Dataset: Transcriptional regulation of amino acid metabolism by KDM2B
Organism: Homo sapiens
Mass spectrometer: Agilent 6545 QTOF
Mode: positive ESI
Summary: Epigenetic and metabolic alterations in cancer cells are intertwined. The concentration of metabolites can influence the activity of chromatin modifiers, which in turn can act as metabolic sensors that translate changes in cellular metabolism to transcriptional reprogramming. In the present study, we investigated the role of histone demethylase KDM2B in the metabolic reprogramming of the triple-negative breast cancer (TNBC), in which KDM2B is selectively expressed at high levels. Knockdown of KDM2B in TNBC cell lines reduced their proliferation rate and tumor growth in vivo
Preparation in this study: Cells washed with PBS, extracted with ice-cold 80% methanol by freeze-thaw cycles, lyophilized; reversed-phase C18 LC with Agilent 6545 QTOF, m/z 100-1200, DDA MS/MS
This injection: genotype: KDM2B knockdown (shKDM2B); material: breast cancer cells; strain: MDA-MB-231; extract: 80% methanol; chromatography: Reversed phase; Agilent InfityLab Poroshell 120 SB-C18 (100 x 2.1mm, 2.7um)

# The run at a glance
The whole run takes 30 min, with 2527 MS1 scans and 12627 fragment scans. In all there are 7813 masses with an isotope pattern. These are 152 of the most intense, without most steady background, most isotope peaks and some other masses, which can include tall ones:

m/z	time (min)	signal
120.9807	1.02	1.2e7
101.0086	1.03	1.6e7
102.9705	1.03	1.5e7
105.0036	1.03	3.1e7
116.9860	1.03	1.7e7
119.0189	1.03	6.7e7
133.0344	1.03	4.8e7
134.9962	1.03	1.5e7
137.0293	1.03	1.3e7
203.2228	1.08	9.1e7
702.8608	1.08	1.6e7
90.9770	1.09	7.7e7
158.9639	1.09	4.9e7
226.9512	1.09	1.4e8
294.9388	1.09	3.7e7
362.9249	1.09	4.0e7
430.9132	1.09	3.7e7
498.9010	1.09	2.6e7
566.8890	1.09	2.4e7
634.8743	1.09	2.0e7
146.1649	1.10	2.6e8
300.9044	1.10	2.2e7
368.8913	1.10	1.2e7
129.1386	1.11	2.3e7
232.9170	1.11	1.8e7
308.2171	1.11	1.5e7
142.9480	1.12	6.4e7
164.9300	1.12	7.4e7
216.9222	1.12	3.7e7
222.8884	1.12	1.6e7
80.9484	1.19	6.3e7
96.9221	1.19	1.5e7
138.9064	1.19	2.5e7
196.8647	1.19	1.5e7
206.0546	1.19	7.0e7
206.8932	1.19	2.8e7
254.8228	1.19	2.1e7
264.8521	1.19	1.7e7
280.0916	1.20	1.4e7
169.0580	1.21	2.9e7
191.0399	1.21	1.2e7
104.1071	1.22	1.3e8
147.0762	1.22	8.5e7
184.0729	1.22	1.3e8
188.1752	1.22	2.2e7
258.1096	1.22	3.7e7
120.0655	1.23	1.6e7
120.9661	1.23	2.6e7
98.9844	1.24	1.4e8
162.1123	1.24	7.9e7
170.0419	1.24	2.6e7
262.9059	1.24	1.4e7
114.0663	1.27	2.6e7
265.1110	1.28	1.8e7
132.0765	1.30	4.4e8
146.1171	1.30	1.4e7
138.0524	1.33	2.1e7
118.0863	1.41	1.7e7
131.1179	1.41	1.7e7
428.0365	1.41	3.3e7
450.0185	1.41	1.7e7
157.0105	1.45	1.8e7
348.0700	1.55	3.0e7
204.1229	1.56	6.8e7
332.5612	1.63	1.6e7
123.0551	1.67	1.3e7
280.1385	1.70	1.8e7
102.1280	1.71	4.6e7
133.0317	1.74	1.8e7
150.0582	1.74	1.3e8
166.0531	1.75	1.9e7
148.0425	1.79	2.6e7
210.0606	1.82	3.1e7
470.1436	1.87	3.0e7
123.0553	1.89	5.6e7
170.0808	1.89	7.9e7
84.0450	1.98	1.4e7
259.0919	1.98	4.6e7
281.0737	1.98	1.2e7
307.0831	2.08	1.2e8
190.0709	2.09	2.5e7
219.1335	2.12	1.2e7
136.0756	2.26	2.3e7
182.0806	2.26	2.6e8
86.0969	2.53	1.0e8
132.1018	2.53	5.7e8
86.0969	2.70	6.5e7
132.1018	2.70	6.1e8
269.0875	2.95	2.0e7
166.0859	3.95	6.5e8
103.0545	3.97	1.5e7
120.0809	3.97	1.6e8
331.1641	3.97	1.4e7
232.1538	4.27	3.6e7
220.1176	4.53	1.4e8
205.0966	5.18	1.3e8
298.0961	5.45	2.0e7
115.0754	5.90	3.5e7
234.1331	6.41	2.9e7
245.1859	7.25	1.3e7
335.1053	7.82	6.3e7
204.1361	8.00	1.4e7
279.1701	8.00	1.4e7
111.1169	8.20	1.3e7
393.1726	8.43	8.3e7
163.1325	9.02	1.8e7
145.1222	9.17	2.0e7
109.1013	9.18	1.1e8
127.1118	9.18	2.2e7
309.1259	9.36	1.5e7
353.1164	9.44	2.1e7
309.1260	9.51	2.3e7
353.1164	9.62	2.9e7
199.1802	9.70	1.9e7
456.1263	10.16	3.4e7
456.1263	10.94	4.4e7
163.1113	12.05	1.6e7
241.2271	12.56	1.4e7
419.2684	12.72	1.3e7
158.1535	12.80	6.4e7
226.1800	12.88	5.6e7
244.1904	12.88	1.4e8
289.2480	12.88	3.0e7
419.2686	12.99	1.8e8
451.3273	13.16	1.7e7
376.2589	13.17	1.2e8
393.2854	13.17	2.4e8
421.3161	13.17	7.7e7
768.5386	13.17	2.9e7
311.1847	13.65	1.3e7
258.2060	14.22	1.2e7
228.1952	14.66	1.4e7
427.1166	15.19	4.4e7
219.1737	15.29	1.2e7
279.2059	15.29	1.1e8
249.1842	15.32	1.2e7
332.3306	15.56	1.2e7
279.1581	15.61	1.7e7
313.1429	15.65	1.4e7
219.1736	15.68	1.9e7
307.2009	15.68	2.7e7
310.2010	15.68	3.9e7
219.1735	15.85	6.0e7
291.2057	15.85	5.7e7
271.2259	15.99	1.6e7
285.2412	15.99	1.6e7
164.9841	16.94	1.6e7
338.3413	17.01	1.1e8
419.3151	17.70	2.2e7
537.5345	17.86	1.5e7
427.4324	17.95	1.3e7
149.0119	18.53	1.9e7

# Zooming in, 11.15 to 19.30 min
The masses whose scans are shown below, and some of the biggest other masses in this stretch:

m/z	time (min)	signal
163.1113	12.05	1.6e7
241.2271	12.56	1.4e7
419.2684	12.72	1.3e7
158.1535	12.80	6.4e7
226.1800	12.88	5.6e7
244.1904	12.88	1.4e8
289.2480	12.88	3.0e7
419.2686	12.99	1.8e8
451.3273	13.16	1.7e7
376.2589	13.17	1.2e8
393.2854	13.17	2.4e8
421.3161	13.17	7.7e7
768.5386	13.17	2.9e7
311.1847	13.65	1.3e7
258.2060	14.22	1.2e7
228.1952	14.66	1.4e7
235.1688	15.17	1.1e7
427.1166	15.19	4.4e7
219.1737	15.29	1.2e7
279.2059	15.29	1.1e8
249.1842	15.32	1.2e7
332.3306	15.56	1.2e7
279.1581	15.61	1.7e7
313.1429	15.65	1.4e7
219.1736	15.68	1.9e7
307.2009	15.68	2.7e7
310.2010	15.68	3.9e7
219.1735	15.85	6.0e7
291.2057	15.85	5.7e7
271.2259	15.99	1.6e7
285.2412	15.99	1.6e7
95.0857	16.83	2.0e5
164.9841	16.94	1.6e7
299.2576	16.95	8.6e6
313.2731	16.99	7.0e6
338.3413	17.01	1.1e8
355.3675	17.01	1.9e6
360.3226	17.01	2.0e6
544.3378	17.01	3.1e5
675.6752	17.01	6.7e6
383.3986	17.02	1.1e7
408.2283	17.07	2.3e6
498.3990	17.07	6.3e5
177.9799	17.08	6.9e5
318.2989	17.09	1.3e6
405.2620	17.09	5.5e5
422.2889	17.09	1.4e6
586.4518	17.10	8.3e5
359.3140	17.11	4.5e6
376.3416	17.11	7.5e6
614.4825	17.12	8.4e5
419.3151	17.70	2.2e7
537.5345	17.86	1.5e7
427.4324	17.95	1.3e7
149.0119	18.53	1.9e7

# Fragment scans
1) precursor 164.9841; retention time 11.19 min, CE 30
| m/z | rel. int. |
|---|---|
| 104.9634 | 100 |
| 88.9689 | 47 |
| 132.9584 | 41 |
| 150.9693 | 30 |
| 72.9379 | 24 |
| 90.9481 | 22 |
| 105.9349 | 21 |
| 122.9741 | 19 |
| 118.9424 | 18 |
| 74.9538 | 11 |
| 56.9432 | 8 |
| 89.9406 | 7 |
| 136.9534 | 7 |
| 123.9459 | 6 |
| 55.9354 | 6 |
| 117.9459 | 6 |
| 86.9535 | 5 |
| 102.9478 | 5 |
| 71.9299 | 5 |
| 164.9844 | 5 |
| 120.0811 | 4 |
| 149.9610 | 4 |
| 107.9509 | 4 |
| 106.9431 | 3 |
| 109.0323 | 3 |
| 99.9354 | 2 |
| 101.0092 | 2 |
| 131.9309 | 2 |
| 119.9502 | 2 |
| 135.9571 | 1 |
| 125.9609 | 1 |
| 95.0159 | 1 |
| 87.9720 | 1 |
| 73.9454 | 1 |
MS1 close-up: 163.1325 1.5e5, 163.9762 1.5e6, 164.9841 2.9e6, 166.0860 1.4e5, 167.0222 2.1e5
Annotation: Reads as inorganic or metal-containing ion.

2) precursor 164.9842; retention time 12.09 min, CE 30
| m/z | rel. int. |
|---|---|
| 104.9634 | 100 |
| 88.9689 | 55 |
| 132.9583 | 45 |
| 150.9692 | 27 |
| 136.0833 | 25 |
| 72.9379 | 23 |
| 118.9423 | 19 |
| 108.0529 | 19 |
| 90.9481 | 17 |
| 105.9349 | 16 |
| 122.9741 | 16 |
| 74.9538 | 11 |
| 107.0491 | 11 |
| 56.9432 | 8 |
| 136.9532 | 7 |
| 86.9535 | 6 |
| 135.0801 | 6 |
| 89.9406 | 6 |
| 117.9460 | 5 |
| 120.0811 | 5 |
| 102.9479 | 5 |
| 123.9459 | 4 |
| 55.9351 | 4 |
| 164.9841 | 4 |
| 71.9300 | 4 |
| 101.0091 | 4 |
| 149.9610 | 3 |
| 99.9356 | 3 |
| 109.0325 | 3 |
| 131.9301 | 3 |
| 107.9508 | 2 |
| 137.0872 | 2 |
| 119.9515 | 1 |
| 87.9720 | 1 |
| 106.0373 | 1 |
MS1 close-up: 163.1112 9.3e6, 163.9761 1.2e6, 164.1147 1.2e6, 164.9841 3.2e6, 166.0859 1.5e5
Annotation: Reads as inorganic or metal-containing ion.

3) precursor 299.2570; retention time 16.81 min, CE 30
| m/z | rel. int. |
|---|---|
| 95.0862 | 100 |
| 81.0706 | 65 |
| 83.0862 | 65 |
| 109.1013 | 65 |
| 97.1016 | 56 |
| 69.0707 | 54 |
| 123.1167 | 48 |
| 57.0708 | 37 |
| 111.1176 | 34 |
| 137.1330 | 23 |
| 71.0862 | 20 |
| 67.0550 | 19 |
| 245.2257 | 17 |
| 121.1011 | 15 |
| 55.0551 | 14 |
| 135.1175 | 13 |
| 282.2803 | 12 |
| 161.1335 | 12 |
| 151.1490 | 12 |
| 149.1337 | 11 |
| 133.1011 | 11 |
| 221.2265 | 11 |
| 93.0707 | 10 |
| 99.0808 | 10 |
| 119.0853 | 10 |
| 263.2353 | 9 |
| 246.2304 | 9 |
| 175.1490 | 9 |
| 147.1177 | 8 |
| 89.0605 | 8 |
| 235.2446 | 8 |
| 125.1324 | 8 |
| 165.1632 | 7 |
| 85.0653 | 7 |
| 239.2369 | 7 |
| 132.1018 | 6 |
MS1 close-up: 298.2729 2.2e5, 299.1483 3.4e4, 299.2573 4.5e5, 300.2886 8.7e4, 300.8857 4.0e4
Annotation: Composition C18H35O3+; not identified further.
Peak assignments: 55.0551 = C4H7+ | 57.0708 = C4H9+ | 67.0550 = C5H7+ | 69.0707 = C5H9+ | 71.0862 = C5H11+ | 81.0706 = C6H9+ | 83.0862 = C6H11+ | 85.0653 = C5H9O+ | 93.0707 = C7H9+ | 95.0862 = C7H11+ | 97.1016 = C7H13+ | 99.0808 = C6H11O+ | 109.1013 = C8H13+ | 111.1176 = C8H15+ | 119.0853 = C9H11+ | 121.1011 = C9H13+ | 123.1167 = C9H15+ | 125.1324 = C9H17+ | 133.1011 = C10H13+ | 135.1175 = C10H15+ | 137.1330 = C10H17+ | 147.1177 = C11H15+ | 149.1337 = C11H17+ | 151.1490 = C11H19+ | 161.1335 = C12H17+ | 221.2265 = C16H29+ | 239.2369 = C16H31O+

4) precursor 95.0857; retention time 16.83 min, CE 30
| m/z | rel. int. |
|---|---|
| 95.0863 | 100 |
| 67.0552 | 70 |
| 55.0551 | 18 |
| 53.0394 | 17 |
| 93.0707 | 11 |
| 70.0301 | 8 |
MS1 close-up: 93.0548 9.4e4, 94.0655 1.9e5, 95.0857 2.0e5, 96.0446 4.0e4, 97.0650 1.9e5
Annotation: Composition C7H11+; not identified further. May be an in-source fragment.
Peak assignments: 53.0394 = C4H5+ | 55.0551 = C4H7+ | 67.0552 = C5H7+ | 95.0863 = C7H11+ (precursor)

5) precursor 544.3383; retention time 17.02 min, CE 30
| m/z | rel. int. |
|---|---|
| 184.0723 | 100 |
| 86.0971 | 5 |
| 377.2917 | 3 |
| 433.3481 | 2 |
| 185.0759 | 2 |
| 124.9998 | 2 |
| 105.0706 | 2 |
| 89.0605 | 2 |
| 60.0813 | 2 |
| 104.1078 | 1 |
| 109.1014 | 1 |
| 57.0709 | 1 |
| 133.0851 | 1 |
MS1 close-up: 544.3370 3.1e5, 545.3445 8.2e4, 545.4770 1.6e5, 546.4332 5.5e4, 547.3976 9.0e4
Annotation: Best ion formula, uncertain: C28H51NO7P+. The call may need more than this one scan.

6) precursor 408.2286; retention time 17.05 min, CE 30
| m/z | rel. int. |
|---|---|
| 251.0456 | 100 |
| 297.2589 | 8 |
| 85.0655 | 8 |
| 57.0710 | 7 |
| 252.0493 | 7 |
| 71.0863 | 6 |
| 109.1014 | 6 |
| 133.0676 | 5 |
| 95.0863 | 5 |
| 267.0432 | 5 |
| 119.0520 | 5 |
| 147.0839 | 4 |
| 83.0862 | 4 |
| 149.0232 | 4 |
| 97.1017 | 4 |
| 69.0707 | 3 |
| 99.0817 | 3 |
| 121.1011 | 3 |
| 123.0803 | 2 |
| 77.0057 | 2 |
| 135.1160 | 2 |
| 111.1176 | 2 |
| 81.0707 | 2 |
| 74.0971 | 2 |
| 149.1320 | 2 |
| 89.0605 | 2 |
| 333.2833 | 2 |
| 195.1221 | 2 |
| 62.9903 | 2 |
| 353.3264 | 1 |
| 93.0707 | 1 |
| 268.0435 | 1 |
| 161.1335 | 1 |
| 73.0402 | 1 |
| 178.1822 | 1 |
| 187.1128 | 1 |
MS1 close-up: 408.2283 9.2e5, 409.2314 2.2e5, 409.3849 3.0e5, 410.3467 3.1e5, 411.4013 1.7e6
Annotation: Low-mass fragments fit 109.1014 C8H13+, 85.0655 C5H9O+, 71.0863 C5H11+.

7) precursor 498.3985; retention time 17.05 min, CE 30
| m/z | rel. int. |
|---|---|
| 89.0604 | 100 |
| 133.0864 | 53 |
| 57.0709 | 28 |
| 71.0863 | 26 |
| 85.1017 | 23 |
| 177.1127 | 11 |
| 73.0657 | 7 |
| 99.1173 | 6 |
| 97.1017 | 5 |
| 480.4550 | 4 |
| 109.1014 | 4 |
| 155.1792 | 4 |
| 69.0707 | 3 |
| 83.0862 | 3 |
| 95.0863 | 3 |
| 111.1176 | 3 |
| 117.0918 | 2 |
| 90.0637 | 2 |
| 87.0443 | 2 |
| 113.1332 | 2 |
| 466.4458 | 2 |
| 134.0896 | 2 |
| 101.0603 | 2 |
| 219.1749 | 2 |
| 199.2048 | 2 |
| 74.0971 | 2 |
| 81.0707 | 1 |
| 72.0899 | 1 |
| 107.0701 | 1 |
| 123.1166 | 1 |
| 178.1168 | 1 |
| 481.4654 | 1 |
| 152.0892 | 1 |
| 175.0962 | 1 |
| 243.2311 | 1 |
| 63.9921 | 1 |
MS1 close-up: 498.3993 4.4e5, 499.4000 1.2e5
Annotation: C25H56NO8+; most likely C25H52O8 as [M+NH4]+. No structure assigned. Likely class: Organooxygen compounds.
Candidates for C25H52O8 [M+NH4]+, with the chance of each: CCCCCCCCCCCOCCOCCOCCOCCOCCOCCOCCO, p=47% | something else, p=53%
Peak assignments: 57.0709 = C4H9+ | 71.0863 = C5H11+ | 73.0657 = C4H9O+ | 85.1017 = C6H13+ | 89.0604 = C4H9O2+ | 97.1017 = C7H13+ | 99.1173 = C7H15+ | 133.0864 = C6H13O3+ | 177.1127 = C8H17O4+

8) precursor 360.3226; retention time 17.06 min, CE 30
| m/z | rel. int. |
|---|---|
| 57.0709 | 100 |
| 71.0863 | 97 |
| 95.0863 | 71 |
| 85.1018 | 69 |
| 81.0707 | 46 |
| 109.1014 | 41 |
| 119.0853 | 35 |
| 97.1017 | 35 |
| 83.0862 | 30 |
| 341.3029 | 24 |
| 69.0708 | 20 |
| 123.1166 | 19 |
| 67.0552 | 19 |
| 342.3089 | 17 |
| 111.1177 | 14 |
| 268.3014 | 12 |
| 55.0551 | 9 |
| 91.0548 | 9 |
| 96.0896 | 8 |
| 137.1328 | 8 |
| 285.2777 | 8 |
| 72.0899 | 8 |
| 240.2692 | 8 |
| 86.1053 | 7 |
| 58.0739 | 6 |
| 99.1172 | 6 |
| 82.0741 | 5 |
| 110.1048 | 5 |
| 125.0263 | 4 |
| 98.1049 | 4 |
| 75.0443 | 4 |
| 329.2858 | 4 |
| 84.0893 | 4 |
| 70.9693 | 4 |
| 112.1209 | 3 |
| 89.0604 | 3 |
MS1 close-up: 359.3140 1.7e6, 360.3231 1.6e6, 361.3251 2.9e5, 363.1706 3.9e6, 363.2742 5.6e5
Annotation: Composition C22H43NNaO+; not identified further. This ion alone may not settle the call.
Peak assignments: 55.0551 = C4H7+ | 57.0709 = C4H9+ | 67.0552 = C5H7+ | 69.0708 = C5H9+ | 71.0863 = C5H11+ | 81.0707 = C6H9+ | 83.0862 = C6H11+ | 85.1018 = C6H13+ | 91.0548 = C7H7+ | 95.0863 = C7H11+ | 97.1017 = C7H13+ | 99.1172 = C7H15+ | 109.1014 = C8H13+ | 111.1177 = C8H15+ | 119.0853 = C9H11+ | 123.1166 = C9H15+ | 137.1328 = C10H17+ | 240.2692 = C16H34N+ | 268.3014 = C18H38N+

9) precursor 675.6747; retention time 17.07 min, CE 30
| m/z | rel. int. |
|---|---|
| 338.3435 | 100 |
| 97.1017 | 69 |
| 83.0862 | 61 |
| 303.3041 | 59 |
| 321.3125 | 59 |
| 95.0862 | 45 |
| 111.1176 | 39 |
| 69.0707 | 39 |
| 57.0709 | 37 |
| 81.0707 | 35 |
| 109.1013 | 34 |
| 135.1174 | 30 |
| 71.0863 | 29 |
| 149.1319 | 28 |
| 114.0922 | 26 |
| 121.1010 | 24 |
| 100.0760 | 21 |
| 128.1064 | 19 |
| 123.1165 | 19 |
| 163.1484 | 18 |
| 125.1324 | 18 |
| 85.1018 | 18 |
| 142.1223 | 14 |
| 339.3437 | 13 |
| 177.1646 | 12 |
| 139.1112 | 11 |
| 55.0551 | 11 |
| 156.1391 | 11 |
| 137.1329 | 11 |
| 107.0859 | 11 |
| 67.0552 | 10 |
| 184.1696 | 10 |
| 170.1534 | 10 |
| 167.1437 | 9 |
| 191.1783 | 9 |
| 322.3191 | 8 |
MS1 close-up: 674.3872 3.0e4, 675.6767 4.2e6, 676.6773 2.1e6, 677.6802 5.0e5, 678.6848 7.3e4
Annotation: Appears at about the same time as scan 8, and the two masses fit one molecule, C22H43NO, as [M+Na]+ there and [2M+H]+ here. The ion is then C44H87N2O2+.
Peak assignments: 55.0551 = C4H7+ | 57.0709 = C4H9+ | 67.0552 = C5H7+ | 69.0707 = C5H9+ | 71.0863 = C5H11+ | 81.0707 = C6H9+ | 83.0862 = C6H11+ | 85.1018 = C6H13+ | 95.0862 = C7H11+ | 97.1017 = C7H13+ | 100.0760 = C5H10NO+ | 107.0859 = C8H11+ | 109.1013 = C8H13+ | 111.1176 = C8H15+ | 114.0922 = C6H12NO+ | 121.1010 = C9H13+ | 123.1165 = C9H15+ | 125.1324 = C9H17+ | 128.1064 = C7H14NO+ | 135.1174 = C10H15+ | 137.1329 = C10H17+ | 139.1112 = C9H15O+ | 142.1223 = C8H16NO+ | 156.1391 = C9H18NO+ | 163.1484 = C12H19+ | 167.1437 = C11H19O+ | 177.1646 = C13H21+ | 184.1696 = C11H22NO+ | 338.3435 = C22H44NO+

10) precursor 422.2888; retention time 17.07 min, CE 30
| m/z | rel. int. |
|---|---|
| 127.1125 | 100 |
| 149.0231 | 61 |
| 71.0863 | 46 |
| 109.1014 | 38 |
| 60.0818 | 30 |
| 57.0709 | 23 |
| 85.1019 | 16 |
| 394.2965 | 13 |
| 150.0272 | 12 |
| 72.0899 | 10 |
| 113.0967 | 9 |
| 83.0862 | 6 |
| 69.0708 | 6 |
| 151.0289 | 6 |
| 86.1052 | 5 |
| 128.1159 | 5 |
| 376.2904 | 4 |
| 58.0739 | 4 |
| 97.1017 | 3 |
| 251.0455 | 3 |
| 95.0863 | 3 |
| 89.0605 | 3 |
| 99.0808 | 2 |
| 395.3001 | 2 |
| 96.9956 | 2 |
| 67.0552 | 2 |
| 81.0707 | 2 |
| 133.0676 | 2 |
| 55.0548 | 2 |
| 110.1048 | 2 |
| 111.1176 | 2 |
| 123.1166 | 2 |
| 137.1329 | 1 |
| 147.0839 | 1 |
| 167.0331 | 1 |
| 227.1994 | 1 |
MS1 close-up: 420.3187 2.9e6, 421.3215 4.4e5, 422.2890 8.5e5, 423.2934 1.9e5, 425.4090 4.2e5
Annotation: Composition C24H40NO5+; not identified further.
Peak assignments: 57.0709 = C4H9+ | 69.0708 = C5H9+ | 71.0863 = C5H11+ | 83.0862 = C6H11+ | 85.1019 = C6H13+ | 109.1014 = C8H13+ | 113.0967 = C7H13O+ | 127.1125 = C8H15O+ | 149.0231 = C8H5O3+ | 394.2965 = C23H40NO4+

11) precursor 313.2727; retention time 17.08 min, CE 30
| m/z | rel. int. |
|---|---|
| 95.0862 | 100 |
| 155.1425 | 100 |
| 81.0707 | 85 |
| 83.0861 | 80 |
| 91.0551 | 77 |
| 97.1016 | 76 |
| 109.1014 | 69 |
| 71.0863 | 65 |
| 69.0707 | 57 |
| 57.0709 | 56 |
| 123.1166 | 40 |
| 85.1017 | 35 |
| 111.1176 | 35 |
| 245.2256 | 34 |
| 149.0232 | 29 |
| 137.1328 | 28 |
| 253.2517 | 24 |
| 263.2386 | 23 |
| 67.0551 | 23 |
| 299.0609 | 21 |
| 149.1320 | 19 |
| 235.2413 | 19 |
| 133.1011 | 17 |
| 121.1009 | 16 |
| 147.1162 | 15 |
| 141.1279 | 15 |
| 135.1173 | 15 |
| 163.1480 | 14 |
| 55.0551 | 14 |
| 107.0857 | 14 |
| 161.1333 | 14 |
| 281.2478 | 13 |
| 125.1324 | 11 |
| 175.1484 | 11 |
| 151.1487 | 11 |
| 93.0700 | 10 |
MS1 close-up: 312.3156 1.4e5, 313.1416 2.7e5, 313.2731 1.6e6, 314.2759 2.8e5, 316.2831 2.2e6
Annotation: Composition C19H37O3+; not identified further. Likely class: Fatty Acyls.
Candidates for C19H36O3 [M+H]+, with the chance of each: CCCCCCCCC1OC1CCCCCCCC(=O)OC, p=14% | something else, p=86%
Peak assignments: 55.0551 = C4H7+ | 57.0709 = C4H9+ | 67.0551 = C5H7+ | 69.0707 = C5H9+ | 71.0863 = C5H11+ | 81.0707 = C6H9+ | 83.0861 = C6H11+ | 85.1017 = C6H13+ | 91.0551 = C7H7+ | 93.0700 = C7H9+ | 95.0862 = C7H11+ | 97.1016 = C7H13+ | 107.0857 = C8H11+ | 109.1014 = C8H13+ | 111.1176 = C8H15+ | 121.1009 = C9H13+ | 123.1166 = C9H15+ | 125.1324 = C9H17+ | 133.1011 = C10H13+ | 135.1173 = C10H15+ | 137.1328 = C10H17+ | 141.1279 = C9H17O+ | 149.1320 = C11H17+ | 151.1487 = C11H19+ | 161.1333 = C12H17+ | 163.1480 = C12H19+ | 263.2386 = C18H31O+ | 281.2478 = C18H33O2+

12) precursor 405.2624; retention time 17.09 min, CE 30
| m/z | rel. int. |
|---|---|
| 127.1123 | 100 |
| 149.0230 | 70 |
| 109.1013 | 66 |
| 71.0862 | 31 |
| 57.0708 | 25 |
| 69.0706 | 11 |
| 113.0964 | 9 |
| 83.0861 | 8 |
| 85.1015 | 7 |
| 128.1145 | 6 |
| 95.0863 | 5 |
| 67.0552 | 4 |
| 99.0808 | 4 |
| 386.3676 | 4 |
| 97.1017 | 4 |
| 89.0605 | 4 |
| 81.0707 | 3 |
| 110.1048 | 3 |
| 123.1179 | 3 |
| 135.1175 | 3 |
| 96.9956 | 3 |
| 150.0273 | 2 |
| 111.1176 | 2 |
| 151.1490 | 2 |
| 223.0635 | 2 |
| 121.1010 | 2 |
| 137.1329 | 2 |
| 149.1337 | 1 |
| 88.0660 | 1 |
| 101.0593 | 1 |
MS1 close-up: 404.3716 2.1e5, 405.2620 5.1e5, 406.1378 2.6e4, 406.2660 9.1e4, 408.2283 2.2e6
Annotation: C24H37O5+; most likely C24H36O5 as [M+H]+. No structure assigned. Likely class: Benzene and substituted derivatives.
Peak assignments: 57.0708 = C4H9+ | 67.0552 = C5H7+ | 69.0706 = C5H9+ | 71.0862 = C5H11+ | 83.0861 = C6H11+ | 85.1015 = C6H13+ | 95.0863 = C7H11+ | 109.1013 = C8H13+ | 113.0964 = C7H13O+ | 127.1123 = C8H15O+ | 149.0230 = C8H5O3+

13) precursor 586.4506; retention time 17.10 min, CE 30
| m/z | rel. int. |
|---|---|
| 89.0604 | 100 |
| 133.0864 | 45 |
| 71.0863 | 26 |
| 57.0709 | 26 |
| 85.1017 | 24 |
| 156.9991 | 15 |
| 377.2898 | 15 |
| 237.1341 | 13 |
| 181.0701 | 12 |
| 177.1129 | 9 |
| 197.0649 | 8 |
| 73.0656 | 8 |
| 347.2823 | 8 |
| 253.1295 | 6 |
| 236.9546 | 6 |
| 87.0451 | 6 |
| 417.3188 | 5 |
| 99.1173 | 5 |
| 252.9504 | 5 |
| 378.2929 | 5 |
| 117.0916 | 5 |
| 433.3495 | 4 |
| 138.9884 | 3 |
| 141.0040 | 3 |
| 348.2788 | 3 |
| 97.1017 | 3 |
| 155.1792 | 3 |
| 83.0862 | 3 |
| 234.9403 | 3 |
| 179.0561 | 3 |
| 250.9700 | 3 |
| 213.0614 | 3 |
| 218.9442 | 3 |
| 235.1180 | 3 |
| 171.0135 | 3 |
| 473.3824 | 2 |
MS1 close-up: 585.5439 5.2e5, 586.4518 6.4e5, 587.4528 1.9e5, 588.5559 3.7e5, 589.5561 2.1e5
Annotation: C29H64NO10+; most likely C29H60O10 as [M+NH4]+. No structure assigned. Likely class: Organooxygen compounds.
Candidates for C29H60O10 [M+NH4]+, with the chance of each: CCCCCCCCCCCOCCOCCOCCOCCOCCOCCOCCOCCOCCO, p=52% | something else, p=48%
Peak assignments: 57.0709 = C4H9+ | 71.0863 = C5H11+ | 73.0656 = C4H9O+ | 85.1017 = C6H13+ | 87.0451 = C4H7O2+ | 89.0604 = C4H9O2+ | 99.1173 = C7H15+ | 117.0916 = C6H13O2+ | 133.0864 = C6H13O3+ | 177.1129 = C8H17O4+ | 237.1341 = C10H21O6+ | 253.1295 = C10H21O7+

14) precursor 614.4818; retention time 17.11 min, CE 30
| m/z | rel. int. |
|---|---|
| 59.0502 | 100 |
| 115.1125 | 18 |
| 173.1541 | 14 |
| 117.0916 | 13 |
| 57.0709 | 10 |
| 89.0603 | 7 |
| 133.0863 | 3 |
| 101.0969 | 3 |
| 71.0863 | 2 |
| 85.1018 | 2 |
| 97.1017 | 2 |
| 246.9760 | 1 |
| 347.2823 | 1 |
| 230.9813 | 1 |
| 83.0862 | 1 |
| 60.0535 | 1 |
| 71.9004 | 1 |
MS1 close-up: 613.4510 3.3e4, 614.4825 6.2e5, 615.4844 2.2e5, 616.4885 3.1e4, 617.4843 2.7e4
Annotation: C31H68NO10+; most likely C31H64O10 as [M+NH4]+. No structure assigned. Likely class: Organooxygen compounds.
Candidates for C31H64O10 [M+NH4]+, with the chance of each: CCCCOCC(C)OCC(C)OCC(C)OCC(C)OCC(C)OCC(C)OCC(C)OCC(C)OCC(C)O, p=46% | CCCCOC(C)COC(C)COC(C)COC(C)COC(C)COC(C)COC(C)COC(C)COC(C)CO, p=9% | something else, p=45%
Peak assignments: 57.0709 = C4H9+ | 59.0502 = C3H7O+ | 89.0603 = C4H9O2+ | 115.1125 = C7H15O+ | 117.0916 = C6H13O2+ | 173.1541 = C10H21O2+

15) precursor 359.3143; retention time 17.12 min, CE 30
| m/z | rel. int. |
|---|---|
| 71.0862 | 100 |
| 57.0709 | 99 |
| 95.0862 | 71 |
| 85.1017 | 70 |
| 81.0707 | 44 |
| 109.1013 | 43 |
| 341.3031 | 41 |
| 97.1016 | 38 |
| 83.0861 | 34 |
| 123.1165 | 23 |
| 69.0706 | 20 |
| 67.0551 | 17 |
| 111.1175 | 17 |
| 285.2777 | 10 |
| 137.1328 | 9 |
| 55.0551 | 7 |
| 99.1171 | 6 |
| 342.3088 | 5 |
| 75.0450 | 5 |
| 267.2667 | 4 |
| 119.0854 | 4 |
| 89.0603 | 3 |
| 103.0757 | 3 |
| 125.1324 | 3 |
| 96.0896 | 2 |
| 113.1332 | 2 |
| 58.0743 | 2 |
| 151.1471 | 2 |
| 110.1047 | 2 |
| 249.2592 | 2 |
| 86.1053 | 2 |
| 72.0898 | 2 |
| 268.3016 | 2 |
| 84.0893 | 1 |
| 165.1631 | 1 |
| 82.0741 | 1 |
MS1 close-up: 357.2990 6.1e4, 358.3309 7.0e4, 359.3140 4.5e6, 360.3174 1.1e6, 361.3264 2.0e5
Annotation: [M+H]+ of MG 18:0, C21H42O4; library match, given at the level the spectrum supports. Class: monoacylglycerol.
Peak assignments: 55.0551 = C4H7+ | 57.0709 = C4H9+ | 67.0551 = C5H7+ | 69.0706 = C5H9+ | 71.0862 = C5H11+ | 75.0450 = C3H7O2+ | 81.0707 = C6H9+ | 83.0861 = C6H11+ | 85.1017 = C6H13+ | 95.0862 = C7H11+ | 97.1016 = C7H13+ | 99.1171 = C7H15+ | 103.0757 = C5H11O2+ | 109.1013 = C8H13+ | 111.1175 = C8H15+ | 113.1332 = C8H17+ | 123.1165 = C9H15+ | 137.1328 = C10H17+

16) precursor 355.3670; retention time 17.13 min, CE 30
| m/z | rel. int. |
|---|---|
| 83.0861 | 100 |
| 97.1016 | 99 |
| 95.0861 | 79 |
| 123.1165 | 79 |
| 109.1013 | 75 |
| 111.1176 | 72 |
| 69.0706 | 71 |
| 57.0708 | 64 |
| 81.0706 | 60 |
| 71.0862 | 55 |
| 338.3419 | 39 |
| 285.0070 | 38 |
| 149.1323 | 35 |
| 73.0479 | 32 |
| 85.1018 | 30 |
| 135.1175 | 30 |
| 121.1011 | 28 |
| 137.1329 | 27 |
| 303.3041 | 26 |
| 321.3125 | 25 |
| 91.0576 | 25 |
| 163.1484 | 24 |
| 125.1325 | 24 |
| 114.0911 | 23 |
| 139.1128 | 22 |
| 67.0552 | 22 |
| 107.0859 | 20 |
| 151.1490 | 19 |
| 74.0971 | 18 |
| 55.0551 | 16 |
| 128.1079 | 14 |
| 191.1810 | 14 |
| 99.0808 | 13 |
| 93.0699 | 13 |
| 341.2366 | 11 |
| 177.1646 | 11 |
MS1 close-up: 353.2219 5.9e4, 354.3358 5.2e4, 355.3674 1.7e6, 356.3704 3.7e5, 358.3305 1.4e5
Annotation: Elutes with scan 8, and together they fit one molecule, C22H43NO, as [M+Na]+ there and [M+NH4]+ here. A weak lead: FA 22:1 amide, C22H43NO, [M+NH4]+.
Peak assignments: 55.0551 = C4H7+ | 57.0708 = C4H9+ | 67.0552 = C5H7+ | 69.0706 = C5H9+ | 71.0862 = C5H11+ | 74.0971 = C4H12N+ | 81.0706 = C6H9+ | 83.0861 = C6H11+ | 85.1018 = C6H13+ | 93.0699 = C7H9+ | 95.0861 = C7H11+ | 97.1016 = C7H13+ | 99.0808 = C6H11O+ | 107.0859 = C8H11+ | 109.1013 = C8H13+ | 111.1176 = C8H15+ | 114.0911 = C6H12NO+ | 121.1011 = C9H13+ | 123.1165 = C9H15+ | 125.1325 = C9H17+ | 128.1079 = C7H14NO+ | 135.1175 = C10H15+ | 137.1329 = C10H17+ | 139.1128 = C9H15O+ | 149.1323 = C11H17+ | 151.1490 = C11H19+ | 163.1484 = C12H19+ | 177.1646 = C13H21+ | 191.1810 = C14H23+ | 338.3419 = C22H44NO+

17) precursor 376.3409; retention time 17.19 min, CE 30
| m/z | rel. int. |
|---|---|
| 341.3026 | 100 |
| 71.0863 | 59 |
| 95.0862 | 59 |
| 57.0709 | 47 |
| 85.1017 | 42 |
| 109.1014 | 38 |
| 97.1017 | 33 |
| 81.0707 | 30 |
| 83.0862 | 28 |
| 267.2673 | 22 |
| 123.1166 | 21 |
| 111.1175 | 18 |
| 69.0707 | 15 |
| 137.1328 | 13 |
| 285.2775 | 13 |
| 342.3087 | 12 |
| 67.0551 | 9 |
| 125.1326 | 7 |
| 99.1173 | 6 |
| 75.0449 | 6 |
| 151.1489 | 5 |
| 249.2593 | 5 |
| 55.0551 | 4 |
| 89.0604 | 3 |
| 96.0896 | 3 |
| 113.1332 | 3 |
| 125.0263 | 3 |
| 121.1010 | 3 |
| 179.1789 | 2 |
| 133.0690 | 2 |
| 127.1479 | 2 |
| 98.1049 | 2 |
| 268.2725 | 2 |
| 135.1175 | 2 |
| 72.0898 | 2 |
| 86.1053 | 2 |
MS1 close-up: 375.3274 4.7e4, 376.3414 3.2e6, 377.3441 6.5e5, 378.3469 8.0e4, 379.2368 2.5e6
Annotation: Appears at about the same time as scan 15, and the two masses fit one molecule, C21H42O4, as [M+H]+ there and [M+NH4]+ here. Lipid MG 18:0 (C21H42O4, [M+NH4]+), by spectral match. Compound class: monoacylglycerol.
Peak assignments: 71.0863 = C5H11+ | 75.0449 = C3H7O2+ | 81.0707 = C6H9+ | 83.0862 = C6H11+ | 85.1017 = C6H13+ | 95.0862 = C7H11+ | 97.1017 = C7H13+ | 99.1173 = C7H15+ | 109.1014 = C8H13+ | 111.1175 = C8H15+ | 113.1332 = C8H17+ | 121.1010 = C9H13+ | 123.1166 = C9H15+ | 125.1326 = C9H17+ | 127.1479 = C9H19+ | 135.1175 = C10H15+ | 137.1328 = C10H17+ | 151.1489 = C11H19+ | 249.2593 = C18H33+

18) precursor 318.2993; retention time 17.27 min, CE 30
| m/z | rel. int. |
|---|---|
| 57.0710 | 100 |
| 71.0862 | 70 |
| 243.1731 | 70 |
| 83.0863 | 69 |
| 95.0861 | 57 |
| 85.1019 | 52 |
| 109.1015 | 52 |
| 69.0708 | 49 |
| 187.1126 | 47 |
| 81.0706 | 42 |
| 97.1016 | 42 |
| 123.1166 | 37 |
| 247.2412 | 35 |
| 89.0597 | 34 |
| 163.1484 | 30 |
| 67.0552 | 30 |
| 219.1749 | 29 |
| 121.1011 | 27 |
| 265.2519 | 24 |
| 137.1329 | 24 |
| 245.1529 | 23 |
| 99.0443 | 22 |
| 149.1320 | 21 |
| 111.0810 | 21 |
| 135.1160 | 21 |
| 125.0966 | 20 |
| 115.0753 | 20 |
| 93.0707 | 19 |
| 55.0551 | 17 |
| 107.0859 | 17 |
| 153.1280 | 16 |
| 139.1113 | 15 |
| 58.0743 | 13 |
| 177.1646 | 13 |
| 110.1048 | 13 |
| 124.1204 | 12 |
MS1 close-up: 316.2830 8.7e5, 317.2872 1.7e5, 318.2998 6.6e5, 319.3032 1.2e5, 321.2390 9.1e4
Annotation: C18H40NO3+; most likely C18H36O3 as [M+NH4]+. No structure assigned.
Peak assignments: 55.0551 = C4H7+ | 57.0710 = C4H9+ | 67.0552 = C5H7+ | 69.0708 = C5H9+ | 71.0862 = C5H11+ | 81.0706 = C6H9+ | 83.0863 = C6H11+ | 85.1019 = C6H13+ | 93.0707 = C7H9+ | 95.0861 = C7H11+ | 97.1016 = C7H13+ | 99.0443 = C5H7O2+ | 107.0859 = C8H11+ | 109.1015 = C8H13+ | 111.0810 = C7H11O+ | 115.0753 = C6H11O2+ | 121.1011 = C9H13+ | 123.1166 = C9H15+ | 125.0966 = C8H13O+ | 137.1329 = C10H17+ | 139.1113 = C9H15O+ | 153.1280 = C10H17O+ | 163.1484 = C12H19+

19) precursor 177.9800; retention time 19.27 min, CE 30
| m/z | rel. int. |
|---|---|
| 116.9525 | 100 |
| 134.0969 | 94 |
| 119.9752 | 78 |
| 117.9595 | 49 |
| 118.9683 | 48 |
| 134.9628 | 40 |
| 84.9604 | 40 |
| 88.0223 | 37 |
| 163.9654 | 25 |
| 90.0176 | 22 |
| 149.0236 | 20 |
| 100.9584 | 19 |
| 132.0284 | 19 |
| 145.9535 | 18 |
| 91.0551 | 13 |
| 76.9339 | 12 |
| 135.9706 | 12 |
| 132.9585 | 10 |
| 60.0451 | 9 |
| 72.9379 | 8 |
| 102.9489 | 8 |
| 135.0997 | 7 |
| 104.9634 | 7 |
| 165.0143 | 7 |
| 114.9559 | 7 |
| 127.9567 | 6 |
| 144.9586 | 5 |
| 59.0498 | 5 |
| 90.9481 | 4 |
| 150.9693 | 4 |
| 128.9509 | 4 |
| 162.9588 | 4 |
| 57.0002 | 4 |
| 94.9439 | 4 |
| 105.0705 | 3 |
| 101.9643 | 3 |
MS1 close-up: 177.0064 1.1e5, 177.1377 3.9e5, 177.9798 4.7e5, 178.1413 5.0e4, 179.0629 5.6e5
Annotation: Reads as inorganic or metal-containing ion.

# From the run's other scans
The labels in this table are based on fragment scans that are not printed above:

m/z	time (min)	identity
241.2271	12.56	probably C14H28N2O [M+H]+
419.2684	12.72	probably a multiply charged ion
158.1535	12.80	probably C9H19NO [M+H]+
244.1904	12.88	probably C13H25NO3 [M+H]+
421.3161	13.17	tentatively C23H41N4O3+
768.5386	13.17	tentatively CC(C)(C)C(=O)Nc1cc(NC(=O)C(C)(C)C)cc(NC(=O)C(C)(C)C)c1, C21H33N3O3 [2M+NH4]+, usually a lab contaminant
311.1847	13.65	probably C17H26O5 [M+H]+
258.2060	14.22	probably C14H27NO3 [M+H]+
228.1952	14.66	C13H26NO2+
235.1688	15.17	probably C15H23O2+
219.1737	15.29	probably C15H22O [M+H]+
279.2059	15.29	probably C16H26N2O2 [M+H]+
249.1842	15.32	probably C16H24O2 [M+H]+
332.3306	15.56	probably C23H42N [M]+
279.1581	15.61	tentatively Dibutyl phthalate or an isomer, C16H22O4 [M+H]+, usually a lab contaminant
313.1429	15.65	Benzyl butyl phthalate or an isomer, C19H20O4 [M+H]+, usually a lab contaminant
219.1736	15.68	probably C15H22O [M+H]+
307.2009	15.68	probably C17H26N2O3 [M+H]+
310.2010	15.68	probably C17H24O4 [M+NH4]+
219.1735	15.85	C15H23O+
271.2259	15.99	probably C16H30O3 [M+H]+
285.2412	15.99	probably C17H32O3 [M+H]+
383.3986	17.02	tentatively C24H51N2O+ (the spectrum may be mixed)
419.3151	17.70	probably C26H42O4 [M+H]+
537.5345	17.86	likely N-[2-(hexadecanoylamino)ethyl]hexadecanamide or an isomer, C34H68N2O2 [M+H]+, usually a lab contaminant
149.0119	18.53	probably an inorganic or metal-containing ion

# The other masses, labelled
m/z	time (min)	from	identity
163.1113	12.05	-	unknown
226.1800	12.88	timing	probably [M+H-H2O]+ of the molecule that gives 244.1904 (C13H25NO3)
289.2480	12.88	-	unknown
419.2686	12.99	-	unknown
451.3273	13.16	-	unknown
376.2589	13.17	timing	probably [M+H]+ of the molecule that gives 768.5386 (C21H33N3O3), usually a lab contaminant
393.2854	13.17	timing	probably [M+NH4]+ of the molecule that gives 768.5386 (C21H33N3O3), usually a lab contaminant
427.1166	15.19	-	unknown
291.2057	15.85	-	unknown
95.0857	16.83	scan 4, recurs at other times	C7H11+ (perhaps background, or a peak's tail)
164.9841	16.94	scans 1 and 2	probably an inorganic or metal-containing ion
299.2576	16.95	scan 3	C18H35O3+
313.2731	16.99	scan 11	C19H37O3+
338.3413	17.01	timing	probably [M+H]+ of the molecule that gives 355.3675 (tentatively FA 22:1 amide), usually a lab contaminant
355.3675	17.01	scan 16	tentatively FA 22:1 amide, C22H43NO [M+NH4]+, usually a lab contaminant
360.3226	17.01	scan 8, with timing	probably [M+Na]+ of the molecule that gives 355.3675 (tentatively FA 22:1 amide), usually a lab contaminant
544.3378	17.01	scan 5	tentatively C28H51NO7P+
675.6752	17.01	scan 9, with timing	probably [2M+H]+ of the molecule that gives 355.3675 (tentatively FA 22:1 amide), usually a lab contaminant
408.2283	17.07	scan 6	unknown
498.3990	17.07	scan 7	probably C25H52O8 [M+NH4]+
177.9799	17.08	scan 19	probably an inorganic or metal-containing ion
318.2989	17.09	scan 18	probably C18H36O3 [M+NH4]+
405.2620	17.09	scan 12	probably C24H36O5 [M+H]+
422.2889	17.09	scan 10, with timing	probably [M+NH4]+ of the molecule that gives 405.2620 (C24H36O5)
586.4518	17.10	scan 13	probably C29H60O10 [M+NH4]+
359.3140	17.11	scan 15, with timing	probably [M+H]+ of the molecule that gives 376.3416 (putatively MG 18:0)
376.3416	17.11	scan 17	putatively MG 18:0, C21H42O4 [M+NH4]+
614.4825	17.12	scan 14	probably C31H64O10 [M+NH4]+
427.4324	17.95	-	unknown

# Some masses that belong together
- At 12.88 min, 2 masses probably come from one molecule, C13H25NO3: 244.1904 [M+H]+ and 226.1800 [M+H-H2O]+.
- At 13.17 min, 3 masses probably come from one molecule, tentatively CC(C)(C)C(=O)Nc1cc(NC(=O)C(C)(C)C)cc(NC(=O)C(C)(C)C)c1 (C21H33N3O3), usually a lab contaminant: 768.5386 [2M+NH4]+, 376.2589 [M+H]+ and 393.2854 [M+NH4]+.
- At 17.01 min, 4 masses probably come from one molecule, tentatively FA 22:1 amide (C22H43NO), usually a lab contaminant: 355.3675 [M+NH4]+, 338.3413 [M+H]+, 360.3226 [M+Na]+ and 675.6752 [2M+H]+.
- At 17.09 min, 2 masses probably come from one molecule, C24H36O5: 405.2620 [M+H]+ and 422.2889 [M+NH4]+.
- At 17.11 min, 2 masses probably come from one molecule, putatively MG 18:0 (C21H42O4): 376.3416 [M+NH4]+ and 359.3140 [M+H]+.